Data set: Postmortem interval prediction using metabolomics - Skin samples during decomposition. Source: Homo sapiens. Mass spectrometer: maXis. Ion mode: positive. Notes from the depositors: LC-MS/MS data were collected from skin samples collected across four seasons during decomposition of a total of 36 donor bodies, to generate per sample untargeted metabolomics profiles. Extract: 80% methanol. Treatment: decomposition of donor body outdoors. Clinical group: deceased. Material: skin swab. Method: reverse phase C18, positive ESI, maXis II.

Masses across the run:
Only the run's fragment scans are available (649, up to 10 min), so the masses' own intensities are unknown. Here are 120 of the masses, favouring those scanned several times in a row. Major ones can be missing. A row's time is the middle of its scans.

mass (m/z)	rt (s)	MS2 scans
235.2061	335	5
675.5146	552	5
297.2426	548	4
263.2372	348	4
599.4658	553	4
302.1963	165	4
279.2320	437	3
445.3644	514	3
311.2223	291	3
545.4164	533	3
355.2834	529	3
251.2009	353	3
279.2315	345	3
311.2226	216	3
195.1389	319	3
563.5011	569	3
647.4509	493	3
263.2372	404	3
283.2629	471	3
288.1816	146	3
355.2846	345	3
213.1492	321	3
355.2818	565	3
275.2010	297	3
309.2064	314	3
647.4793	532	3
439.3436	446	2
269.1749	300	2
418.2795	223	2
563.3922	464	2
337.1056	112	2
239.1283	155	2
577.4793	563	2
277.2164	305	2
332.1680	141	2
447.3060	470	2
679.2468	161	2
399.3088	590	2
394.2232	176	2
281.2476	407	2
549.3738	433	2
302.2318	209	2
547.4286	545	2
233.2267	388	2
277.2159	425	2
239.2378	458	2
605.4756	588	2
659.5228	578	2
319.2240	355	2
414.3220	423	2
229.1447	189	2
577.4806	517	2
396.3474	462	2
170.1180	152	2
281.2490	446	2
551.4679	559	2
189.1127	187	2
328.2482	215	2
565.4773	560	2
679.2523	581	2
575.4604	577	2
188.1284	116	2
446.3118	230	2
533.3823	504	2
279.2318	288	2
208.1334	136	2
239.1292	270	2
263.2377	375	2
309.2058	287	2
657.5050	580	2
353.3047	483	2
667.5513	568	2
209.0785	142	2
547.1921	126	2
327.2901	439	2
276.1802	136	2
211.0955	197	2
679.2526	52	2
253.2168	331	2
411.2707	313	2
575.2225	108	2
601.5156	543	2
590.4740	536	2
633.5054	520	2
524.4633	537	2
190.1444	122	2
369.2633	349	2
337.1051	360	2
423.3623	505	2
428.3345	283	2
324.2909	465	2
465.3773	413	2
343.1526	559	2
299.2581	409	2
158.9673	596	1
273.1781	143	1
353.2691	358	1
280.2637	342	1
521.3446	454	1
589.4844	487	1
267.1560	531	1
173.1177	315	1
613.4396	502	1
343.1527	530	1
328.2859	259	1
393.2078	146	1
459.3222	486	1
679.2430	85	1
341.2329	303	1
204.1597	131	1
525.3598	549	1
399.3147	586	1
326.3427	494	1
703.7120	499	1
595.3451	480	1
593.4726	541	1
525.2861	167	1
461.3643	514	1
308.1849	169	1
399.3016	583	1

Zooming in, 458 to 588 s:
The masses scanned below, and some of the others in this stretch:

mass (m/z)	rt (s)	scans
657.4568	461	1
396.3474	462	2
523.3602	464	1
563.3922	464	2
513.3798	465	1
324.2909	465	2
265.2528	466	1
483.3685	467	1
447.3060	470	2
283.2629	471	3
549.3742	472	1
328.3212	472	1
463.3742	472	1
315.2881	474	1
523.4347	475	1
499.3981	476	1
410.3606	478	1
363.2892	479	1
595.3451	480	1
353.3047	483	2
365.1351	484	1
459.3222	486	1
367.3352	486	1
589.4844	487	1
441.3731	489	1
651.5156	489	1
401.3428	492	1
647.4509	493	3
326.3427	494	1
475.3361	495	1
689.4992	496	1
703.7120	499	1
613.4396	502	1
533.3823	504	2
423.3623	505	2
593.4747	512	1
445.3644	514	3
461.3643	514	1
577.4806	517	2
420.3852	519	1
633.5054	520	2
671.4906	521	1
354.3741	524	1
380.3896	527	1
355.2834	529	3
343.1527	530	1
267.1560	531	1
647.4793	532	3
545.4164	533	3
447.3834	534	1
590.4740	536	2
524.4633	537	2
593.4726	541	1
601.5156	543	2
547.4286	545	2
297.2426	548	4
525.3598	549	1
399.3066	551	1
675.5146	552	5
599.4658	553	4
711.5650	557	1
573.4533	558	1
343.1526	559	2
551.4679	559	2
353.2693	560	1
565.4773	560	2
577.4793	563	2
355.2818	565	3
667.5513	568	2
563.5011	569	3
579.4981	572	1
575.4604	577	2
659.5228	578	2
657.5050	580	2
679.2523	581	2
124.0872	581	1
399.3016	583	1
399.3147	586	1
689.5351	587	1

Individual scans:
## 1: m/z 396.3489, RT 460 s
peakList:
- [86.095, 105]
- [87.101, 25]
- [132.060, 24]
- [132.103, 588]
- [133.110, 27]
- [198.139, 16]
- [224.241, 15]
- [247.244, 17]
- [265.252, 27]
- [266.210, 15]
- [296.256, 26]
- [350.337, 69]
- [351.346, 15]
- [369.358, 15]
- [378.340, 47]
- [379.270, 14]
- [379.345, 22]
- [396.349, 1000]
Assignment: C24H46NO3+; most likely C24H45NO3 as [M+H]+. No structure assigned. Likely class: Carboxylic acids and derivatives.
Peaks:
86.095: C5H12N+
132.103: C6H14NO2+
265.252: C18H33O+ (loss of C6H13NO2)
296.256: C18H34NO2+ (loss of C6H12O)
378.340: C24H44NO2+ (loss of H2O)
396.349: precursor

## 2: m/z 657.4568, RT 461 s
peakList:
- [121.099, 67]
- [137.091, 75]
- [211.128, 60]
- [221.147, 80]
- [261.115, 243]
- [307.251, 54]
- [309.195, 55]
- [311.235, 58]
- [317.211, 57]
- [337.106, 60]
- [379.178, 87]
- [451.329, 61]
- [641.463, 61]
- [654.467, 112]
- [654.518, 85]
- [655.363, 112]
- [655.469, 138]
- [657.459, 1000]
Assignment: Ion formula C34H66NaO10+; adduct and structure open. This ion alone may not settle the call.

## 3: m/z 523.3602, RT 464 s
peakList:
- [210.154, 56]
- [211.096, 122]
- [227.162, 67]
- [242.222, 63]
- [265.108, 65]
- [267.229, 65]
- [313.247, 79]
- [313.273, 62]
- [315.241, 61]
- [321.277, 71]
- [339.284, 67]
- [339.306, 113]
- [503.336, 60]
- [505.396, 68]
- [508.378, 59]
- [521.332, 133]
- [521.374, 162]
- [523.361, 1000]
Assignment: Ion formula C28H52NaO7+; adduct and structure open. This ion alone may not settle the call.

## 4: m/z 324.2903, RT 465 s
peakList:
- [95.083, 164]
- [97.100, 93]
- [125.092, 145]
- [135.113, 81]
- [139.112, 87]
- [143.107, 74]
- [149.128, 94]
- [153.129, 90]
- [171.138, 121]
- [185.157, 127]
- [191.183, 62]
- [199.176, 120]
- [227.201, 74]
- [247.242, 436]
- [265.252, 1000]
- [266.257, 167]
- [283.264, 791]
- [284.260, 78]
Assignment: Ion formula probably C20H38NO2+.
Peaks:
97.100: C7H13+
139.112: C9H15O+ (loss of C11H23NO)
143.107: C8H15O2+ (loss of C12H23N)
153.129: C10H17O+ (loss of C10H21NO)
171.138: C10H19O2+ (loss of C10H19N)
227.201: C14H27O2+ (loss of C6H11N)
247.242: C18H31+ (loss of C2H7NO2)
265.252: C18H33O+ (loss of C2H5NO)
283.264: C18H35O2+ (loss of C2H3N)
284.260: C17H34NO2+ (loss of C3H4)

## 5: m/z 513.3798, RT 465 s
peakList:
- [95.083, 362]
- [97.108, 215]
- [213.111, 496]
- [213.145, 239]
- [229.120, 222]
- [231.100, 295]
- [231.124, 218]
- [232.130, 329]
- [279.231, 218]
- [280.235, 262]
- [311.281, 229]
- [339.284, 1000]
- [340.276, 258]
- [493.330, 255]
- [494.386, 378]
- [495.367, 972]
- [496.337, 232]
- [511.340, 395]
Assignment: Precursor loses H2O to 495.367.

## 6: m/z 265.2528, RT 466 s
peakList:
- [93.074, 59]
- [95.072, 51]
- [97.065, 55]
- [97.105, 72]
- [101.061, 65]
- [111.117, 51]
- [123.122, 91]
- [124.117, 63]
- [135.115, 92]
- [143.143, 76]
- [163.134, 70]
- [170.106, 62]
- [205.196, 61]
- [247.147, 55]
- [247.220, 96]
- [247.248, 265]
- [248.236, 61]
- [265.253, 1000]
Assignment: Ion formula C18H33O+; adduct and structure open. A better scan would help confirm this.

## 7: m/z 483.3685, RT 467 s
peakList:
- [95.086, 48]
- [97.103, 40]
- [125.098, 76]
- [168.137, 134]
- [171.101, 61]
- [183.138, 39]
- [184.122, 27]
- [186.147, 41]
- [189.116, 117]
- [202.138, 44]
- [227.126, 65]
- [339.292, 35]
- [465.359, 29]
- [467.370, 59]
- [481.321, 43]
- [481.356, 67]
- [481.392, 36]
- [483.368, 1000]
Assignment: Ion formula probably C28H51O6+. This ion alone may not settle the call.

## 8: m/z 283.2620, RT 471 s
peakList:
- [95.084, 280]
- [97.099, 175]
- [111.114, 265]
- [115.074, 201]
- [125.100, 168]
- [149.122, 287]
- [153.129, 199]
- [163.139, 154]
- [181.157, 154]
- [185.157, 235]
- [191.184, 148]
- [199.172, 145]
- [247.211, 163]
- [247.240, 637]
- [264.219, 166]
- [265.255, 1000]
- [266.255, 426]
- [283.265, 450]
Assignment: Ion formula C18H35O2+; adduct and structure open.

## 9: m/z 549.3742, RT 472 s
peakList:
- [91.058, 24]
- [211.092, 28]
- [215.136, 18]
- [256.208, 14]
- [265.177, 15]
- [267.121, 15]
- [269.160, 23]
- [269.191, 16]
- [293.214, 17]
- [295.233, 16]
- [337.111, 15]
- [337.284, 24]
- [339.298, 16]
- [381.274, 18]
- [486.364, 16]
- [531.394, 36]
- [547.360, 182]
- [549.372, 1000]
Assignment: Ion formula C30H54NaO7+; adduct and structure open. This ion alone may not settle the call.

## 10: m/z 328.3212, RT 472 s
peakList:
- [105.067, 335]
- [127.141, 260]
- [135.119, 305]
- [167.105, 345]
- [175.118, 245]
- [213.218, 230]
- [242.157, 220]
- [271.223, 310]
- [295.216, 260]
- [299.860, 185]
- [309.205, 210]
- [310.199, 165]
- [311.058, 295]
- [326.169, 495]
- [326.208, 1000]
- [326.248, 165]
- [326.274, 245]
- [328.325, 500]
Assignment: Ion formula probably C20H42NO2+. A better scan would help confirm this. Some main peaks are unassigned, so the spectrum may be mixed.

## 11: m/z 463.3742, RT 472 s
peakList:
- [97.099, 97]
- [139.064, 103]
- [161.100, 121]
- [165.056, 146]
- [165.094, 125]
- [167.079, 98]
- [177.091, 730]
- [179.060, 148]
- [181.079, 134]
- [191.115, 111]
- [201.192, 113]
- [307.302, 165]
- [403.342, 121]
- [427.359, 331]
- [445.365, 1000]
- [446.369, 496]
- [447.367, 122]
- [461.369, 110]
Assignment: Ion formula probably C29H51O4+. A better scan would help confirm this.
Peaks:
165.056: C9H9O3+
177.091: C11H13O2+
307.302: C21H39O+ (loss of C8H12O3)
427.359: C29H47O2+ (loss of 2 H2O)
445.365: C29H49O3+ (loss of H2O)

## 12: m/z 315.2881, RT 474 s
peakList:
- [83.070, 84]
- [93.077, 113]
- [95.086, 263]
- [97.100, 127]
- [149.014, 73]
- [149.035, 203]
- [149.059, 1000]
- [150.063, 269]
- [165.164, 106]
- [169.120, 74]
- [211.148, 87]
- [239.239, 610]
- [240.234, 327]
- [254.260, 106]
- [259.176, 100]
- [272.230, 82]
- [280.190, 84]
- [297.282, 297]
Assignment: Ion formula probably C19H39O3+.

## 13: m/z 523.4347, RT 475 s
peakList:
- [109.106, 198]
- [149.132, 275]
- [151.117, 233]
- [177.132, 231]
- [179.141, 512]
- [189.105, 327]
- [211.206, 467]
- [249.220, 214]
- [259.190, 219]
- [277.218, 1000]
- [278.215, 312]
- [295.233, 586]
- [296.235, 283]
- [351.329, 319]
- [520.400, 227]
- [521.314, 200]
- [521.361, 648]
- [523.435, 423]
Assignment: Unassigned.

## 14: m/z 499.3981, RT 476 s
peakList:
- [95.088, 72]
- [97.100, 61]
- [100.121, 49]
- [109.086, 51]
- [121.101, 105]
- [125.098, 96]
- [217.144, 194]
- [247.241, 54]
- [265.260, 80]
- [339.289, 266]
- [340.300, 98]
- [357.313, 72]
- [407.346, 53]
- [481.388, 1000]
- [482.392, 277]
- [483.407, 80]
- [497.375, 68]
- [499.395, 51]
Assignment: Ion formula probably C29H55O6+.
Peaks:
97.100: C7H13+
121.101: C9H13+
217.144: C11H21O4+
247.241: C18H31+
339.289: C21H39O3+ (loss of C8H16O3)
481.388: C29H53O5+ (loss of H2O)
499.395: precursor

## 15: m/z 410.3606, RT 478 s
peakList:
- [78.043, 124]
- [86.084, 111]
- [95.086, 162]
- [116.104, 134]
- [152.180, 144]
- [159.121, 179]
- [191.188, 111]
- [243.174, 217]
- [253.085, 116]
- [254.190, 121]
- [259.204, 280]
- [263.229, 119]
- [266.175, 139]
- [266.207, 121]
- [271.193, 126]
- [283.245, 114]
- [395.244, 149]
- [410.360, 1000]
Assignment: Unassigned.

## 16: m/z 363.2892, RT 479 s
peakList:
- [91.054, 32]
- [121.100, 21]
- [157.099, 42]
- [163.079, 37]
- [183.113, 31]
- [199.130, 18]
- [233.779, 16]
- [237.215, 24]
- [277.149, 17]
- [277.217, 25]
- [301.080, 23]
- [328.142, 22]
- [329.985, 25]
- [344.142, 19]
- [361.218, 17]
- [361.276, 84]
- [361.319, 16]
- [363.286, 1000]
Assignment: Ion formula probably C21H40NaO3+. This ion alone may not settle the call.

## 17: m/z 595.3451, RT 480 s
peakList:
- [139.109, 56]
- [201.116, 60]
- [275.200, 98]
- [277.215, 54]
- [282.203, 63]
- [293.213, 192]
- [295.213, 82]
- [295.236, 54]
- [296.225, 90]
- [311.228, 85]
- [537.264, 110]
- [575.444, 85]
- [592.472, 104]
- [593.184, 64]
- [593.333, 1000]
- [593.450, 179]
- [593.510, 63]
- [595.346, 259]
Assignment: Ion formula probably C30H52NaO10+. This ion alone may not settle the call.

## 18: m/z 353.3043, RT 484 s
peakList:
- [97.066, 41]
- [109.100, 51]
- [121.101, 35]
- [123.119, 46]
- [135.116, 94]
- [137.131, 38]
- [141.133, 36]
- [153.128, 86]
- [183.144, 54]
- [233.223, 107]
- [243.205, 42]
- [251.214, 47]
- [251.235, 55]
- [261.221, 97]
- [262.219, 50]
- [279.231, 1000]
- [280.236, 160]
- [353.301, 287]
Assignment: Tentatively the lipid FA 18:2;O ester of butanol (C22H40O3, [M+H]+).
Peaks:
97.066: C6H9O+
109.100: C8H13+
135.116: C10H15+
153.128: C10H17O+
251.235: C17H31O+ (loss of C5H10O2)
279.231: C18H31O2+ (loss of C4H10O)
353.301: precursor

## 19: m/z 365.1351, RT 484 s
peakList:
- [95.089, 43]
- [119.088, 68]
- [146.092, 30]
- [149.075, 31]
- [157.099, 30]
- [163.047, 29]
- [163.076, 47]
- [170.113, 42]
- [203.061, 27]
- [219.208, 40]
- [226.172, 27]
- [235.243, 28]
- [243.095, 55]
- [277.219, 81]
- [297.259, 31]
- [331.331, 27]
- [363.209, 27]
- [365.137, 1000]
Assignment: Ion formula probably C20H22NaO5+. This ion alone may not settle the call.

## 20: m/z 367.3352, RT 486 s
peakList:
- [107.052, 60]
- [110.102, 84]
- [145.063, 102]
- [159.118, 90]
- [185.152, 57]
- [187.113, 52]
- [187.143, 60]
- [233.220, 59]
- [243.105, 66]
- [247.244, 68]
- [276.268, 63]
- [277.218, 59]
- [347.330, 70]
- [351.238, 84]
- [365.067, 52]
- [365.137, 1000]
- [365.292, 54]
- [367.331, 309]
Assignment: Ion formula probably C27H43+. A better scan would help confirm this. Some main peaks are unassigned, so the spectrum may be mixed.

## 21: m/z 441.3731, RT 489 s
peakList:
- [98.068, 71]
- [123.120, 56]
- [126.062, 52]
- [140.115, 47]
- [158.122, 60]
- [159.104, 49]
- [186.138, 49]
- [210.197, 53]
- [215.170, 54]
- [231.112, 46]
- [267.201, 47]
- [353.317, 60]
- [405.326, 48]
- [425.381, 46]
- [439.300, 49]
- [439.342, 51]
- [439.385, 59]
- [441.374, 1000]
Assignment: Ion formula probably C30H49O2+. A better scan would help confirm this.

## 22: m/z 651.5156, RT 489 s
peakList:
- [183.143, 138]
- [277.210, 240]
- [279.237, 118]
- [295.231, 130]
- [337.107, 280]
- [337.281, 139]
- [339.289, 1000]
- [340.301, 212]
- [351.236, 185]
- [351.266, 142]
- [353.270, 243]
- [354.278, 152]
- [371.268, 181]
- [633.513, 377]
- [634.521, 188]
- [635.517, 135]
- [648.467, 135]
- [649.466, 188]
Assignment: Ion formula probably C39H71O7+.
Peaks:
339.289: C21H39O3+
351.236: C17H35O7+
351.266: C25H35O+
353.270: C21H37O4+
633.513: C39H69O6+ (loss of H2O)

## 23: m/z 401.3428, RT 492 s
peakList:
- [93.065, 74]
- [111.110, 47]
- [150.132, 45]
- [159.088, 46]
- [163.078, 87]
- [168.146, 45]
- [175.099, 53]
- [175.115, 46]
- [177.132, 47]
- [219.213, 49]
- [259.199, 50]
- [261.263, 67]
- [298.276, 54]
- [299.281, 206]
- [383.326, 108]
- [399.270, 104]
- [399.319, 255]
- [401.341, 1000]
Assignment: Ion formula probably C27H45O2+. A better scan would help confirm this.

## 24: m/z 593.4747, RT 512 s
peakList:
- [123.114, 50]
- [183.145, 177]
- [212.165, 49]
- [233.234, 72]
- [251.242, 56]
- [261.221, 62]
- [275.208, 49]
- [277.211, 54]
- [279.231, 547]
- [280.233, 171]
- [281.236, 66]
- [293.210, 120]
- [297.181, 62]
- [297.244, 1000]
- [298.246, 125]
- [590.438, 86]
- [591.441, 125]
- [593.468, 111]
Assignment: Ion formula C36H65O6+; adduct and structure open.
Peaks:
261.221: C18H29O+
279.231: C18H31O2+
293.210: C18H29O3+
297.244: C18H33O3+

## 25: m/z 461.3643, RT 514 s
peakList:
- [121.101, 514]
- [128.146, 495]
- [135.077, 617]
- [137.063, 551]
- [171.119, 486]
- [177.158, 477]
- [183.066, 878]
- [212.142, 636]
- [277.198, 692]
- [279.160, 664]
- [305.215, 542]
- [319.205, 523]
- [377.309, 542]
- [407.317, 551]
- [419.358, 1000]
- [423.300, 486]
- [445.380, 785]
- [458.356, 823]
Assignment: Precursor loses C2H2O to 419.358.

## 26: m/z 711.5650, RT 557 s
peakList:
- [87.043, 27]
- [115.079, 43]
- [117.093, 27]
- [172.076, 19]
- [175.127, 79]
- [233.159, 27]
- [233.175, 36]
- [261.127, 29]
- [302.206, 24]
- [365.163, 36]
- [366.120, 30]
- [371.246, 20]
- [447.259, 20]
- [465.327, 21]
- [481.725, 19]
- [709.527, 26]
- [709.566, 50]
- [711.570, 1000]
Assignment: Small ions: 87.043 C4H7O2+.

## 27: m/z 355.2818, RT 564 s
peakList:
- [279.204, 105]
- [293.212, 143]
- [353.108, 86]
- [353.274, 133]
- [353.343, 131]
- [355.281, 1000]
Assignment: Ion formula probably C21H39O4+.

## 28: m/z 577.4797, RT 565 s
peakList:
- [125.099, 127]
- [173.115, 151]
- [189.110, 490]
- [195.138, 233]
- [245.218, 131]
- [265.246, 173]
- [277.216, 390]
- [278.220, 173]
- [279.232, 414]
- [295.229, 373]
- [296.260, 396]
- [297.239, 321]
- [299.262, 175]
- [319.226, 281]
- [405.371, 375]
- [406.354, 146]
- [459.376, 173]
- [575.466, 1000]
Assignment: Ion formula probably C36H65O5+. A better scan would help confirm this.

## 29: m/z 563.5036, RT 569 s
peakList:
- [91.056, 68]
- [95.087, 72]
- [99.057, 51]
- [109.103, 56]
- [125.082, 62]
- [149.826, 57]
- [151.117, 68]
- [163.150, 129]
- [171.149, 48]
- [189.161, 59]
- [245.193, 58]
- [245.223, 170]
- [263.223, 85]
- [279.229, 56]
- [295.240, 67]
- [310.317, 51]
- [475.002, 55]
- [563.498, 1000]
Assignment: Small ions: 163.150 C12H19+, 109.103 C8H13+, 99.057 C4H7N2O+, 95.087 C7H11+.

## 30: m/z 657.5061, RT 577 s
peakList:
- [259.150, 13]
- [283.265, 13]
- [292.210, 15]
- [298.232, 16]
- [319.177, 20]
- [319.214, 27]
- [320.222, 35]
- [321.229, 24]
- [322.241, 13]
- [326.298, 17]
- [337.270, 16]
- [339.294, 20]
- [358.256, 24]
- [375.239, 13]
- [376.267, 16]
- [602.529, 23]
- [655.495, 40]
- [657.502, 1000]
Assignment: Ion formula probably C39H70NaO6+. This ion alone may not settle the call.

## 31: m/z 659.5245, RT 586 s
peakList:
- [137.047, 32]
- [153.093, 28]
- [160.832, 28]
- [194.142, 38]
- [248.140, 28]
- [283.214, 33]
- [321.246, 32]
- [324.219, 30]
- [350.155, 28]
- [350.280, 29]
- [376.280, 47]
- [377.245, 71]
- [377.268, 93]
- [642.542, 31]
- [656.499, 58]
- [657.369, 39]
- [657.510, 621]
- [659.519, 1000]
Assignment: Ion formula probably C39H72NaO6+. A better scan would help confirm this.

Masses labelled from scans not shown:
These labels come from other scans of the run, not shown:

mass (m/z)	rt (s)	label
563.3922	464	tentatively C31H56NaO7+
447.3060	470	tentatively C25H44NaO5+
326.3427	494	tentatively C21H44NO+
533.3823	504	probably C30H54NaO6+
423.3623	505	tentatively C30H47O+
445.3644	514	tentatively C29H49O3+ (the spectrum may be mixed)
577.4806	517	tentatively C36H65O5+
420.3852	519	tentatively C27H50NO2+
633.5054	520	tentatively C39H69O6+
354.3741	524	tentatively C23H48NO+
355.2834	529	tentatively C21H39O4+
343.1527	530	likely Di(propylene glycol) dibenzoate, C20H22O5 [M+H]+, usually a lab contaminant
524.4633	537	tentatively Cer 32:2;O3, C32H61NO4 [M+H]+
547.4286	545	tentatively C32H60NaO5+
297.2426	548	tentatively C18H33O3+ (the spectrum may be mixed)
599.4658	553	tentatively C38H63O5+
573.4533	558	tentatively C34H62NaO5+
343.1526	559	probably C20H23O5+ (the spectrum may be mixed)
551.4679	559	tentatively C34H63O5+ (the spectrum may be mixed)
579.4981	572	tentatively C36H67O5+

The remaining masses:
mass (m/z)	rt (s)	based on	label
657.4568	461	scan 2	probably C34H66NaO10+
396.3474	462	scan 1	probably C24H45NO3 [M+H]+
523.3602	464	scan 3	probably C28H52NaO7+
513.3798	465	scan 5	unknown
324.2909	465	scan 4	tentatively C20H38NO2+
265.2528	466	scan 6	probably C18H33O+
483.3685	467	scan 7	tentatively C28H51O6+
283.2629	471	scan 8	probably C18H35O2+
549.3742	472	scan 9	probably C30H54NaO7+
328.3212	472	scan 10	tentatively C20H42NO2+ (the spectrum may be mixed)
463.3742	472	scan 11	tentatively C29H51O4+
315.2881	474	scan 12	tentatively C19H39O3+
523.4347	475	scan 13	unknown
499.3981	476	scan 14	tentatively C29H55O6+
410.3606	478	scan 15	unknown
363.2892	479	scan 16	tentatively C21H40NaO3+
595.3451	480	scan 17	tentatively C30H52NaO10+
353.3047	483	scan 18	tentatively FA 18:2;O ester of butanol, C22H40O3 [M+H]+
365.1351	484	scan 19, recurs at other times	tentatively C20H22NaO5+ (perhaps background, or a peak's tail)
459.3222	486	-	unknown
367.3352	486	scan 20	tentatively C27H43+ (the spectrum may be mixed)
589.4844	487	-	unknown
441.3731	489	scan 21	tentatively C30H49O2+
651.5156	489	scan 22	tentatively C39H71O7+
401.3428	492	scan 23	tentatively C27H45O2+
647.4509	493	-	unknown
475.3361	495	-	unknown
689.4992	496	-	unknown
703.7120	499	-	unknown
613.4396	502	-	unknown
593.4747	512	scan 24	C36H65O6+
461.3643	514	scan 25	unknown
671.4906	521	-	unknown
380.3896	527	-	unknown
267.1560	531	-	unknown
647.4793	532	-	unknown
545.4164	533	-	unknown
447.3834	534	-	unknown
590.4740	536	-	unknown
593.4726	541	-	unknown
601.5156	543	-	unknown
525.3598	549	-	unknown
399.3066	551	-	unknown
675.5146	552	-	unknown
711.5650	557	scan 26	unknown
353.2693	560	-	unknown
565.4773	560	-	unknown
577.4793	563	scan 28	tentatively C36H65O5+
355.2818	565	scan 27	tentatively C21H39O4+
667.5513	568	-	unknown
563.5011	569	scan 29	unknown
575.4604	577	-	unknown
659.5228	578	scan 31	tentatively C39H72NaO6+
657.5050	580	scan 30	tentatively C39H70NaO6+
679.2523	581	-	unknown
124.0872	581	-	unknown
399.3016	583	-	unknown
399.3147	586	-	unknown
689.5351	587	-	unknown